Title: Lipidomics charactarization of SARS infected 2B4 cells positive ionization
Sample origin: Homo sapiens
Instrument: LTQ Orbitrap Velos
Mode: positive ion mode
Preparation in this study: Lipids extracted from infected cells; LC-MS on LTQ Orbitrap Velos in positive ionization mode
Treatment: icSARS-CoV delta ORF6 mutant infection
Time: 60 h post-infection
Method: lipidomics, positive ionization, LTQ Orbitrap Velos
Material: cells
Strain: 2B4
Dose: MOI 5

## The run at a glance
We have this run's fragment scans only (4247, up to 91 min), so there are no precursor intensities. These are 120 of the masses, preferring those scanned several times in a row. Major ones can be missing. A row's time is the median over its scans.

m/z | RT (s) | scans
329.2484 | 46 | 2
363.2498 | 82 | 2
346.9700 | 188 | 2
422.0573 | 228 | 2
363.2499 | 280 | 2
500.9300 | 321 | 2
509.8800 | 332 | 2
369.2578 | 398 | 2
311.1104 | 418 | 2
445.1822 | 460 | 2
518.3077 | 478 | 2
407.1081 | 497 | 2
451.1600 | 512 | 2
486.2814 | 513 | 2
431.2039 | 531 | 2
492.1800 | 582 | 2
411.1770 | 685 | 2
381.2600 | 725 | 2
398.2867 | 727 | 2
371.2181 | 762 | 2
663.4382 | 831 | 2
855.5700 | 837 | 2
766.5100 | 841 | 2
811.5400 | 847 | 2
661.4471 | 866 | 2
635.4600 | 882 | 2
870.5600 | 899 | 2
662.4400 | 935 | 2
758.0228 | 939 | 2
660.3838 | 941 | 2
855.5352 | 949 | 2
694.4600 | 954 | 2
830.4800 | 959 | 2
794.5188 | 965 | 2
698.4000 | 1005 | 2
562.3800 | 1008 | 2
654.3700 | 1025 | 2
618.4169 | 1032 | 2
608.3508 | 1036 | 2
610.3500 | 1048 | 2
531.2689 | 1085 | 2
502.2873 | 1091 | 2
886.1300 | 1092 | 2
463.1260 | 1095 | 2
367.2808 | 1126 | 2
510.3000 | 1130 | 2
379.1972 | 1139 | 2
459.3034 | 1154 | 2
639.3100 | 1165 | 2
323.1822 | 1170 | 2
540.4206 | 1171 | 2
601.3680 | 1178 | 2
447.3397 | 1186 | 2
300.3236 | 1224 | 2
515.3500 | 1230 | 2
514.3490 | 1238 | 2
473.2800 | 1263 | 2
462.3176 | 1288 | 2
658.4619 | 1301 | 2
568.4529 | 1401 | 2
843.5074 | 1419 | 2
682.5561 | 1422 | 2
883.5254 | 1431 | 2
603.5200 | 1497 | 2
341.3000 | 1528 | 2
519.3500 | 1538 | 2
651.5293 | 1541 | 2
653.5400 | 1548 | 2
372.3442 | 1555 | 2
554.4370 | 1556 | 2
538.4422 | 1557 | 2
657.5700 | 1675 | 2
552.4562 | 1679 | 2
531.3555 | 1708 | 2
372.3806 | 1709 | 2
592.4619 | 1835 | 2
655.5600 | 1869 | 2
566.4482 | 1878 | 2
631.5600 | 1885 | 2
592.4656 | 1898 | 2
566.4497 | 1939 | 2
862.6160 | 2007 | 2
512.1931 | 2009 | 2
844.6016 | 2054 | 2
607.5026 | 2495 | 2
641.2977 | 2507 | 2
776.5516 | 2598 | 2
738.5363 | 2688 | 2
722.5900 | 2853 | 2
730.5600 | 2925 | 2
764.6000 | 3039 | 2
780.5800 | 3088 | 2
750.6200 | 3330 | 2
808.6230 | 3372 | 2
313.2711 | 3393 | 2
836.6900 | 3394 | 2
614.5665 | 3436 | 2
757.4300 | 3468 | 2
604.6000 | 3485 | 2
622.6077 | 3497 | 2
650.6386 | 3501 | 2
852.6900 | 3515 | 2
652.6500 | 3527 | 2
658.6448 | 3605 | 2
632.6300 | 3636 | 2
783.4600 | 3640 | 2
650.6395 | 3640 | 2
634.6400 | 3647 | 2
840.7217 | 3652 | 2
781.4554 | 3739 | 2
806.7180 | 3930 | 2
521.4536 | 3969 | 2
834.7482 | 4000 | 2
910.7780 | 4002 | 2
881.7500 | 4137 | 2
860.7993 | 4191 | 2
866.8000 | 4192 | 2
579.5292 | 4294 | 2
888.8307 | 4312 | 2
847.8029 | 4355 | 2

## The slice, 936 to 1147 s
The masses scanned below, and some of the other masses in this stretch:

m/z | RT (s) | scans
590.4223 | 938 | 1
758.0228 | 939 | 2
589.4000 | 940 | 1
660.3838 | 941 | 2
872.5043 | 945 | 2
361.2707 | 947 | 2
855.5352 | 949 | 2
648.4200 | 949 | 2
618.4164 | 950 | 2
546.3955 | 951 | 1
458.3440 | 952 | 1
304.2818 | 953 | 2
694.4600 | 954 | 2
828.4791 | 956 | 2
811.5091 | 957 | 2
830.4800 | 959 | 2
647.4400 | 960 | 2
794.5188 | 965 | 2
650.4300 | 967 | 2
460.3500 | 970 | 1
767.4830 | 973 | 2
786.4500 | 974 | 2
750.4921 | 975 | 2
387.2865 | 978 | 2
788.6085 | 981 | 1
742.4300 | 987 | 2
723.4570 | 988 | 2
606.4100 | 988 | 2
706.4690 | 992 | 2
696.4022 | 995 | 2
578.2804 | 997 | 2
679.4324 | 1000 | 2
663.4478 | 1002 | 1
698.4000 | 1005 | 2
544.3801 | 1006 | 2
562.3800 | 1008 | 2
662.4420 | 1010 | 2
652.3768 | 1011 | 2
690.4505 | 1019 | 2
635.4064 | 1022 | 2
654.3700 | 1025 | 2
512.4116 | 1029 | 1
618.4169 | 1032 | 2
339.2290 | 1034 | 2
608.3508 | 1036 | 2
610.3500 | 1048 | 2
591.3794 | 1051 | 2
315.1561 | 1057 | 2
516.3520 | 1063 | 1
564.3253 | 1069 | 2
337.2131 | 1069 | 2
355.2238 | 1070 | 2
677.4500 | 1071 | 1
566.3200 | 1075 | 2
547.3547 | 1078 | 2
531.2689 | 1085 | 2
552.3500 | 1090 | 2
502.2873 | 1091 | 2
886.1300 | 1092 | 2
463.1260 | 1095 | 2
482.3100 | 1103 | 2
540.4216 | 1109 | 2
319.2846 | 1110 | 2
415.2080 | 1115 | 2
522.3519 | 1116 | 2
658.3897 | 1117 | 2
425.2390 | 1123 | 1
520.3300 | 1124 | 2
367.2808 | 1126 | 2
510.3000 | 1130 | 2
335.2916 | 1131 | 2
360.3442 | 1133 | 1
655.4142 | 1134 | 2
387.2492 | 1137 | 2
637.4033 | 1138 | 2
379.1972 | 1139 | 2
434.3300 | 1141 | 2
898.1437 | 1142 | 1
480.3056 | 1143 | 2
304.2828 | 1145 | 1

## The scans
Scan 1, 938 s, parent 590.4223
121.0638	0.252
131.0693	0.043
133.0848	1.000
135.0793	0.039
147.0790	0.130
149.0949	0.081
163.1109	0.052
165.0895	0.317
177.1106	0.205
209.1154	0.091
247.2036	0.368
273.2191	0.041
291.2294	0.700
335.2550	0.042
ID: [M+NH4]+ of C31H56O9; a weak lead is CCCCCCCCCc1ccc(OCCOCCOCCOCCOCCOCCOCCOCCO)cc1 or something close to it.
Candidates for C31H56O9 [M+NH4]+, with the chance of each:
- CCCCCCCCCc1ccc(OCCOCCOCCOCCOCCOCCOCCOCCO)cc1: 0.26
- CCCCCCC(C)(C)c1ccc(OCCOCCOCCOCCOCCOCCOCCOCCO)cc1: 0.06
- CCC(C)CCC(CC)c1ccc(OCCOCCOCCOCCOCCOCCOCCOCCO)cc1: 0.04
- CCCCC(CCCC)c1ccc(OCCOCCOCCOCCOCCOCCOCCOCCO)cc1: 0.04
- CCCCCC(C)(CC)c1ccc(OCCOCCOCCOCCOCCOCCOCCOCCO)cc1: 0.03
- other: 0.57

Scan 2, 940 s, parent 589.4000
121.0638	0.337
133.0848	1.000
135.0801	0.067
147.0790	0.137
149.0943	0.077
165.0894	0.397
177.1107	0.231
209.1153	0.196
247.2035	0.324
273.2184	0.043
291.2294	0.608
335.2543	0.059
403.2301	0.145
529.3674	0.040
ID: Likely formula C30H53NO9 ([M+NH4]+, ion C30H57N2O9+).
Candidates for C30H53NO9 [M+NH4]+, with the chance of each:
- CCCCCCCCCc1ccc(OCCOCCOCCOCCOCCOCCOCCOC(N)=O)cc1 (in silico): 0.11
- other: 0.89

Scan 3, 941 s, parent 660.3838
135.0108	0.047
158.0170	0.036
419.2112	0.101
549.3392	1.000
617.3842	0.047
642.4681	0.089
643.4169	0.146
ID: The ion is C40H54NO7+. Likely class: Benzene and substituted derivatives. This scan alone may not settle the call.

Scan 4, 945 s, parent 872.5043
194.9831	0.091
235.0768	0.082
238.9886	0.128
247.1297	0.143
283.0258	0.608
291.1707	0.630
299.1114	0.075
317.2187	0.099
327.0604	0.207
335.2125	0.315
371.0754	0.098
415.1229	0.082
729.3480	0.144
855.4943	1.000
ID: Ion formula probably C48H74NO13+. This scan alone may not settle the call.

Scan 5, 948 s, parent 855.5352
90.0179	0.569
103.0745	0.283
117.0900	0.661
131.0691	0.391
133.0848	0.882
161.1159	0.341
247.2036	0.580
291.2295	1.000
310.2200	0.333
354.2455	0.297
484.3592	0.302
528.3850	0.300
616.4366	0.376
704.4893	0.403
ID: Small ions: 161.1159 C8H17O3+, 133.0848 C6H13O3+, 117.0900 C6H13O2+, 103.0745 C5H11O2+. Commonly read as 133.0848 (polyethylene glycol unit), though other structures fit. No confident formula. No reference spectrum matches.

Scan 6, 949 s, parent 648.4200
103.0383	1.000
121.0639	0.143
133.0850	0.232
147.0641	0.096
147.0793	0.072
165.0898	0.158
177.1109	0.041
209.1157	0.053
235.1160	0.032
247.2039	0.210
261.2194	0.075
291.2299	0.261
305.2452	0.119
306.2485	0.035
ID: Small ions: 133.0850 C6H13O3+, 121.0639 C8H9O+, 103.0383 C4H7O3+. Commonly read as 133.0850 (polyethylene glycol unit), though other structures fit. Candidate ion formulas, none certain: C40H58NO6+ 0.54; C32H62N3O8S+ 0.44. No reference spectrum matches.

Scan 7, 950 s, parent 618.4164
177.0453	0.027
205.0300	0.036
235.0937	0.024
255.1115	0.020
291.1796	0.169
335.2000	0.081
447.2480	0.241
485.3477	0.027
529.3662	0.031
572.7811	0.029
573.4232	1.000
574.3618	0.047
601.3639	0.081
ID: Ion formula probably C32H60NO10+. This scan alone may not settle the call.

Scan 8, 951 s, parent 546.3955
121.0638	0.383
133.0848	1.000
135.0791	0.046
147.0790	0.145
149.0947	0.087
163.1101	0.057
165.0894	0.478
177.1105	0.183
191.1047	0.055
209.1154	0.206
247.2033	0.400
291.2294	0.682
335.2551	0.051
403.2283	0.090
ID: [M+NH4]+ of C29H52O8; a weak lead is CCCCCCCCCc1ccc(OCCOCCOCCOCCOCCOCCOCCO)cc1 or something close to it.
Candidates for C29H52O8 [M+NH4]+, with the chance of each:
- CCCCCCCCCc1ccc(OCCOCCOCCOCCOCCOCCOCCO)cc1: 0.17
- CCCCCCC(C)(C)c1ccc(OCCOCCOCCOCCOCCOCCOCCO)cc1: 0.17
- other: 0.66

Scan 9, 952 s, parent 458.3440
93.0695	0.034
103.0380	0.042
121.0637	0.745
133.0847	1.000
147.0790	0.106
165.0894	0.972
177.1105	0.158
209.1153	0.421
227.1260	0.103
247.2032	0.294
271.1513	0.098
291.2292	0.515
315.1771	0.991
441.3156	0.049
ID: [M+NH4]+ of C25H44O6; a weak lead is CCCCCCC(C)(C)c1ccc(OCCOCCOCCOCCOCCO)cc1 or something close to it. Likely class: Benzene and substituted derivatives.
Candidates for C25H44O6 [M+NH4]+, with the chance of each:
- CCCCCCC(C)(C)c1ccc(OCCOCCOCCOCCOCCO)cc1: 0.26
- CCCCCCCCCc1ccc(OCCOCCOCCOCCOCCO)cc1: 0.11
- CCCCCC(C)(CC)c1ccc(OCCOCCOCCOCCOCCO)cc1: 0.04
- CCC(C)CCC(CC)c1ccc(OCCOCCOCCOCCOCCO)cc1: 0.04
- other: 0.55

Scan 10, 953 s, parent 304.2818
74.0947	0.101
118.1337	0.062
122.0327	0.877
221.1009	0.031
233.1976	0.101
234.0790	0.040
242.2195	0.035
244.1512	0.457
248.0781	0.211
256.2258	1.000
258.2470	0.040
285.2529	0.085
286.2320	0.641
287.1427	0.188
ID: Ion formula probably C17H38NO3+.

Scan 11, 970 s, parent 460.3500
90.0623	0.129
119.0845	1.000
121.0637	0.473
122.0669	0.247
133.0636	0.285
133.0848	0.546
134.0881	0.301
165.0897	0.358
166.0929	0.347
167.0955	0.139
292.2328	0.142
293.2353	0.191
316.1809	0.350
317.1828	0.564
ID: Small ions: 133.0848 C6H13O3+, 121.0637 C8H9O+, 119.0845 C9H11+. Commonly read as 133.0848 (polyethylene glycol unit), though other structures fit. Candidate ion formulas, none certain: C27H46N3O3+ 0.77. Top candidate: [M+H]+ of C27H45N3O3. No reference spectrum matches.

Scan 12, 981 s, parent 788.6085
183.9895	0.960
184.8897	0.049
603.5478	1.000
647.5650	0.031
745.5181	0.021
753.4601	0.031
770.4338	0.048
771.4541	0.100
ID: Ion formula probably C44H87NO8P+. This scan alone may not settle the call.

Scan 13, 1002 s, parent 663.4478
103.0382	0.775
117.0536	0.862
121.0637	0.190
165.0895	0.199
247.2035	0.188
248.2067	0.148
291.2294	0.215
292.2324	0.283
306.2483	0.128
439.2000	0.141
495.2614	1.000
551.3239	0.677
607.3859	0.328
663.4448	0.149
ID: Neutral losses: C4H8 to 607.3859. Likely formula C42H63O4P ([M+H]+, ion C42H64O4P+).

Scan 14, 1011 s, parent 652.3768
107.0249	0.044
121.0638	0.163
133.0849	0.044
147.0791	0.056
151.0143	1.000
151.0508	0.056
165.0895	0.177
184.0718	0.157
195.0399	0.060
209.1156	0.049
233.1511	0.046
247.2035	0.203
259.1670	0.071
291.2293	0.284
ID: Small ions: 121.0638 C8H9O+. Candidate ion formulas, none certain: C31H59NO11P+ 0.66; C36H55NNaO8+ 0.09. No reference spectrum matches.

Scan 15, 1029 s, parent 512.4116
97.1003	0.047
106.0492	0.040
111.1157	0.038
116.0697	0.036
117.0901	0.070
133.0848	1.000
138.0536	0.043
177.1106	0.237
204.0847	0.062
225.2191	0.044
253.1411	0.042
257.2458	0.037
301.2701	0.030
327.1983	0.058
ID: Likely formula C26H54O8 ([M+NH4]+, ion C26H58NO8+).
Candidates for C26H54O8 [M+NH4]+, with the chance of each:
- Dodecylheptaglycol, CCCCCCCCCCCCOCCOCCOCCOCCOCCOCCOCCO: 0.39
- other: 0.61

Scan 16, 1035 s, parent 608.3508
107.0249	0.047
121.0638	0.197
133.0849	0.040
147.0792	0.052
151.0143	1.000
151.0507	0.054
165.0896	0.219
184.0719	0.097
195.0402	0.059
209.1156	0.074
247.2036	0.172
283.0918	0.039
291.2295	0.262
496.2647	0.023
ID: Small ions: 121.0638 C8H9O+. Candidate ion formulas, none certain: C29H55NO10P+ 0.68. Top candidate: [M+H]+ of C29H54NO10P. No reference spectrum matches.

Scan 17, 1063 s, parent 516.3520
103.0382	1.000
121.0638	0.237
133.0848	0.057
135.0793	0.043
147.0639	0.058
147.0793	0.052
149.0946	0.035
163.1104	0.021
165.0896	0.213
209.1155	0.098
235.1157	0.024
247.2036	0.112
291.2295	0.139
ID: Small ions: 133.0848 C6H13O3+, 121.0638 C8H9O+, 103.0382 C4H7O3+. Candidate ion formulas, none certain: C26H51N3O5P+ 0.16. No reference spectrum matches.

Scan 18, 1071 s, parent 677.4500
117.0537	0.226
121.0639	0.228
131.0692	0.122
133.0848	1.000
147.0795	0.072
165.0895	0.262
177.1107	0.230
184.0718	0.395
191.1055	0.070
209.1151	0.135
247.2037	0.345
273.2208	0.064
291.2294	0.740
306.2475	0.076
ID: Small ions: 133.0848 C6H13O3+, 131.0692 C6H11O3+, 121.0639 C8H9O+, 117.0537 C5H9O3+. Commonly read as 133.0848 (polyethylene glycol unit), though other structures fit. Candidate ion formulas, none certain: C46H61O4+ 0.45. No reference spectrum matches.

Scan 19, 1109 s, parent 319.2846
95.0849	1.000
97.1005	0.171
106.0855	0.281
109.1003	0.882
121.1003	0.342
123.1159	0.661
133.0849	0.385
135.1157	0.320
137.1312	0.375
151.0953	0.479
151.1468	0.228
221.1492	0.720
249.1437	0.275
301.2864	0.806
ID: Small ions: 133.0849 C6H13O3+, 109.1003 C8H13+, 106.0855 C4H12NO2+, 97.1005 C7H13+, 95.0849 C7H11+. Commonly read as 133.0849 (polyethylene glycol unit), though other structures fit. No confident formula. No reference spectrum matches.

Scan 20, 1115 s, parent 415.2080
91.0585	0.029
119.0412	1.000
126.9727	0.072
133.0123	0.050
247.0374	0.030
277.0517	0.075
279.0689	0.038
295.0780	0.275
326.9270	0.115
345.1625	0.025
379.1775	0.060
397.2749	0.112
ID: Ion formula probably C24H31O6+. This scan alone may not settle the call. Much of the strong signal is not assigned to this ion.

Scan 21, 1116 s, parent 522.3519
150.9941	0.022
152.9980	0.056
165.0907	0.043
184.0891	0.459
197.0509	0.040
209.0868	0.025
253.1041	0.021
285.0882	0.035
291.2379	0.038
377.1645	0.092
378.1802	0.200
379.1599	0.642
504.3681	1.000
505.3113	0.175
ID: The ion is C26H53NO7P+. This scan alone may not settle the call. Much of the strong signal is not assigned to this ion.

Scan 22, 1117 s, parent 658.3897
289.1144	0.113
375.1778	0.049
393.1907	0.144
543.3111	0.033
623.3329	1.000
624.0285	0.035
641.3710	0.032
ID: The ion is C37H56NO9+. This scan alone may not settle the call. Much of the strong signal is not assigned to this ion.

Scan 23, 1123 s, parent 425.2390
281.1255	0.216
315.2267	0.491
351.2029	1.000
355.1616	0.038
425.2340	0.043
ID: Candidate ion formulas, none certain: C25H33N2O4+ 0.34; C21H39NaO5P+ 0.11. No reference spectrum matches.

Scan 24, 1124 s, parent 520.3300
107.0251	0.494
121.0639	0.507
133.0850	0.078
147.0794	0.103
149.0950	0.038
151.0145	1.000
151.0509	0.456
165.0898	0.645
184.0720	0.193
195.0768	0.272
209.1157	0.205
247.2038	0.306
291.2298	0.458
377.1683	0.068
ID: Small ions: 133.0850 C6H13O3+, 121.0639 C8H9O+. No confident formula. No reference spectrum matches.

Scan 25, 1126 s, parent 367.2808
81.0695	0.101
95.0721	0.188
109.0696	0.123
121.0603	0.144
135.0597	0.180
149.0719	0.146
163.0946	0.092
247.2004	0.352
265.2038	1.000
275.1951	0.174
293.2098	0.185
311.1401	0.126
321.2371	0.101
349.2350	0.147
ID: Ion formula probably C22H39O4+. This scan alone may not settle the call. Much of the strong signal is not assigned to this ion.

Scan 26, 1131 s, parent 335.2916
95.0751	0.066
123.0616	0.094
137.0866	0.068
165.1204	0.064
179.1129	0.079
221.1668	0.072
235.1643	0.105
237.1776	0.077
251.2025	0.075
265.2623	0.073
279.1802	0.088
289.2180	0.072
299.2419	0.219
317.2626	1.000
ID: The ion is C22H39O2+. This scan alone may not settle the call. Much of the strong signal is not assigned to this ion.

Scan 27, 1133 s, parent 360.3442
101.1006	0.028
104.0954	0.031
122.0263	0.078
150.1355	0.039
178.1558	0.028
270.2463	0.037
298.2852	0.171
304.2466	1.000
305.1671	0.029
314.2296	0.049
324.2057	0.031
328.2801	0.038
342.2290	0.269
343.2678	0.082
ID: Ion formula probably C21H46NO3+.

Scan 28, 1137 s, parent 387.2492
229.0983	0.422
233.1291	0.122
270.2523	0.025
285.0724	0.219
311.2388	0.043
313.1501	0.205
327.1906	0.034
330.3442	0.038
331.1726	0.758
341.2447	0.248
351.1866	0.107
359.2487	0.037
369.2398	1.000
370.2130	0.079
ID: Neutral losses: H2O to 369.2398, CH2O2 to 341.2447. Ion formula probably C24H35O4+. Much of the strong signal is not assigned to this ion.

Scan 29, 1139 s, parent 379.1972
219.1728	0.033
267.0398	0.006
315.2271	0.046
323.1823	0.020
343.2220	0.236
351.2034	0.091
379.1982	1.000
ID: Neutral losses: CO to 351.2034, HCl to 343.2220. Ion formula probably C20H33ClNaO3+.

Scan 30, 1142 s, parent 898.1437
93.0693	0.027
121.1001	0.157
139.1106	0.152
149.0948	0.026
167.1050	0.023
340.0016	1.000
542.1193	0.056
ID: Small ions: 139.1106 C9H15O+, 121.1001 C9H13+. No confident formula. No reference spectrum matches.

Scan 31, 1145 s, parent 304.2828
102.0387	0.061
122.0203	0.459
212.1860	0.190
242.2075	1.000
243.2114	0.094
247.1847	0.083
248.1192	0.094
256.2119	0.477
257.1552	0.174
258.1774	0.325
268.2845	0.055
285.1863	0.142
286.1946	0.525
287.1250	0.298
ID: Ion formula probably C17H38NO3+. This scan alone may not settle the call. Much of the strong signal is not assigned to this ion.

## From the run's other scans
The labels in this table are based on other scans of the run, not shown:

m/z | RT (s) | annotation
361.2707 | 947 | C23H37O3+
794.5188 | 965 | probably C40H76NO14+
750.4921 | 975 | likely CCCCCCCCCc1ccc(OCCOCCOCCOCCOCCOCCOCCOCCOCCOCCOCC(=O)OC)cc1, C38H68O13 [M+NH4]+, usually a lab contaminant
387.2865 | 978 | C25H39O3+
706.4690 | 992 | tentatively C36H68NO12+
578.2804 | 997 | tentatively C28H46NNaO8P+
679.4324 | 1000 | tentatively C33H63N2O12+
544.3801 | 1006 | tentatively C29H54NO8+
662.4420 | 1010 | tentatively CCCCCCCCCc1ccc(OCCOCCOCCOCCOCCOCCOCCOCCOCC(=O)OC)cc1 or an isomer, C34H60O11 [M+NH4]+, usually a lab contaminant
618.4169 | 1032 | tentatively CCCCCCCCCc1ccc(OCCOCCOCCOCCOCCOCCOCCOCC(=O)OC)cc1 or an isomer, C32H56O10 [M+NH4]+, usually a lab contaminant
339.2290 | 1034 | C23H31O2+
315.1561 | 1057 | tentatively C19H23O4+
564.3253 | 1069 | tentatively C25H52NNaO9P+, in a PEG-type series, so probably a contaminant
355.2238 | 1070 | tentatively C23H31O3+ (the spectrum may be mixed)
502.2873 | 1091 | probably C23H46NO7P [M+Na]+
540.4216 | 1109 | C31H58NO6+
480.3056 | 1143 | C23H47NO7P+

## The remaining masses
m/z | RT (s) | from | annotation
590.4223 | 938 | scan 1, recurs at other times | tentatively CCCCCCCCCc1ccc(OCCOCCOCCOCCOCCOCCOCCOCCO)cc1 or an isomer, C31H56O9 [M+NH4]+, usually a lab contaminant (perhaps background, or a peak's tail)
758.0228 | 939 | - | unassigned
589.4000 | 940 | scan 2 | probably C30H53NO9 [M+NH4]+
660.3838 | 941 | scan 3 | probably C40H54NO7+
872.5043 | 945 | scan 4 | tentatively C48H74NO13+, in a PEG-type series, so probably a contaminant
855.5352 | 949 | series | probably a PEG-type polymer or detergent, in a series with steps of C2H4O
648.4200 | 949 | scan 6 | unassigned
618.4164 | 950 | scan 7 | tentatively C32H60NO10+
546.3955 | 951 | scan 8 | tentatively CCCCCCCCCc1ccc(OCCOCCOCCOCCOCCOCCOCCO)cc1 or an isomer, C29H52O8 [M+NH4]+, usually a lab contaminant
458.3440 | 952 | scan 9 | tentatively CCCCCCC(C)(C)c1ccc(OCCOCCOCCOCCOCCO)cc1 or an isomer, C25H44O6 [M+NH4]+, usually a lab contaminant
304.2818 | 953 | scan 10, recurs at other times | tentatively C17H38NO3+ (perhaps background, or a peak's tail)
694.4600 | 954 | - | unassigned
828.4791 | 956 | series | probably a PEG-type polymer or detergent, in a series with steps of C2H4O
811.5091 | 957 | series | probably a PEG-type polymer or detergent, in a series with steps of C2H4O
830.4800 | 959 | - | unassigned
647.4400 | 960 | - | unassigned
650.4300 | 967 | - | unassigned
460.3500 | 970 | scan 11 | unassigned
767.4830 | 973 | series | probably a PEG-type polymer or detergent, in a series with steps of C2H4O
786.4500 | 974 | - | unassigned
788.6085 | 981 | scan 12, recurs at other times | tentatively C44H87NO8P+ (perhaps background, or a peak's tail)
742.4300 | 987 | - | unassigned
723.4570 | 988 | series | probably a PEG-type polymer or detergent, in a series with steps of C2H4O
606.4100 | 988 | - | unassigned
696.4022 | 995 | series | probably a PEG-type polymer or detergent, in a series with steps of C2H4O
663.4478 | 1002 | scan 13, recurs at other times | probably C42H63O4P [M+H]+ (perhaps background, or a peak's tail)
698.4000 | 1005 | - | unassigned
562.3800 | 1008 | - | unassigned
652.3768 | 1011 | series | probably a PEG-type polymer or detergent, in a series with steps of C2H4O
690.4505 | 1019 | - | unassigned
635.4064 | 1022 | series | probably a PEG-type polymer or detergent, in a series with steps of C2H4O
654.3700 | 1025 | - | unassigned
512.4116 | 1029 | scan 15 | probably C26H54O8 [M+NH4]+
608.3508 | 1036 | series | probably a PEG-type polymer or detergent, in a series with steps of C2H4O
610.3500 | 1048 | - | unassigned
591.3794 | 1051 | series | probably a PEG-type polymer or detergent, in a series with steps of C2H4O
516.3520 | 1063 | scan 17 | unassigned
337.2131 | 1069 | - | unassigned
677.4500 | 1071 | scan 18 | unassigned
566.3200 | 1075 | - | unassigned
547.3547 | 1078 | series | probably a PEG-type polymer or detergent, in a series with steps of C2H4O
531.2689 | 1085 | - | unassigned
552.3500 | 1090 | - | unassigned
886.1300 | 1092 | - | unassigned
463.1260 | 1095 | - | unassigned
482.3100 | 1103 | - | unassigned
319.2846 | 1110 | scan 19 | unassigned
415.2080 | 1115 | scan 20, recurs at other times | tentatively C24H31O6+ (the spectrum may be mixed) (perhaps background, or a peak's tail)
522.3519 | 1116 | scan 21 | probably C26H53NO7P+ (the spectrum may be mixed)
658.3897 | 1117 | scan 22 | probably C37H56NO9+ (the spectrum may be mixed)
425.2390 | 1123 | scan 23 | unassigned
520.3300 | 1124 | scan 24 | unassigned
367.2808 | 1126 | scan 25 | tentatively C22H39O4+ (the spectrum may be mixed)
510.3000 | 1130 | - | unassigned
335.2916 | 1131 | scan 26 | probably C22H39O2+ (the spectrum may be mixed)
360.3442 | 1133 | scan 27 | tentatively C21H46NO3+
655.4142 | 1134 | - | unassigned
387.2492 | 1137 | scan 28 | tentatively C24H35O4+ (the spectrum may be mixed)
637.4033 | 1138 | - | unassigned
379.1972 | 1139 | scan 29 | tentatively C20H33ClNaO3+
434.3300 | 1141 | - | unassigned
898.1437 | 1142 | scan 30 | unassigned
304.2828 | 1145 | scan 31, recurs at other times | tentatively C17H38NO3+ (the spectrum may be mixed) (perhaps background, or a peak's tail)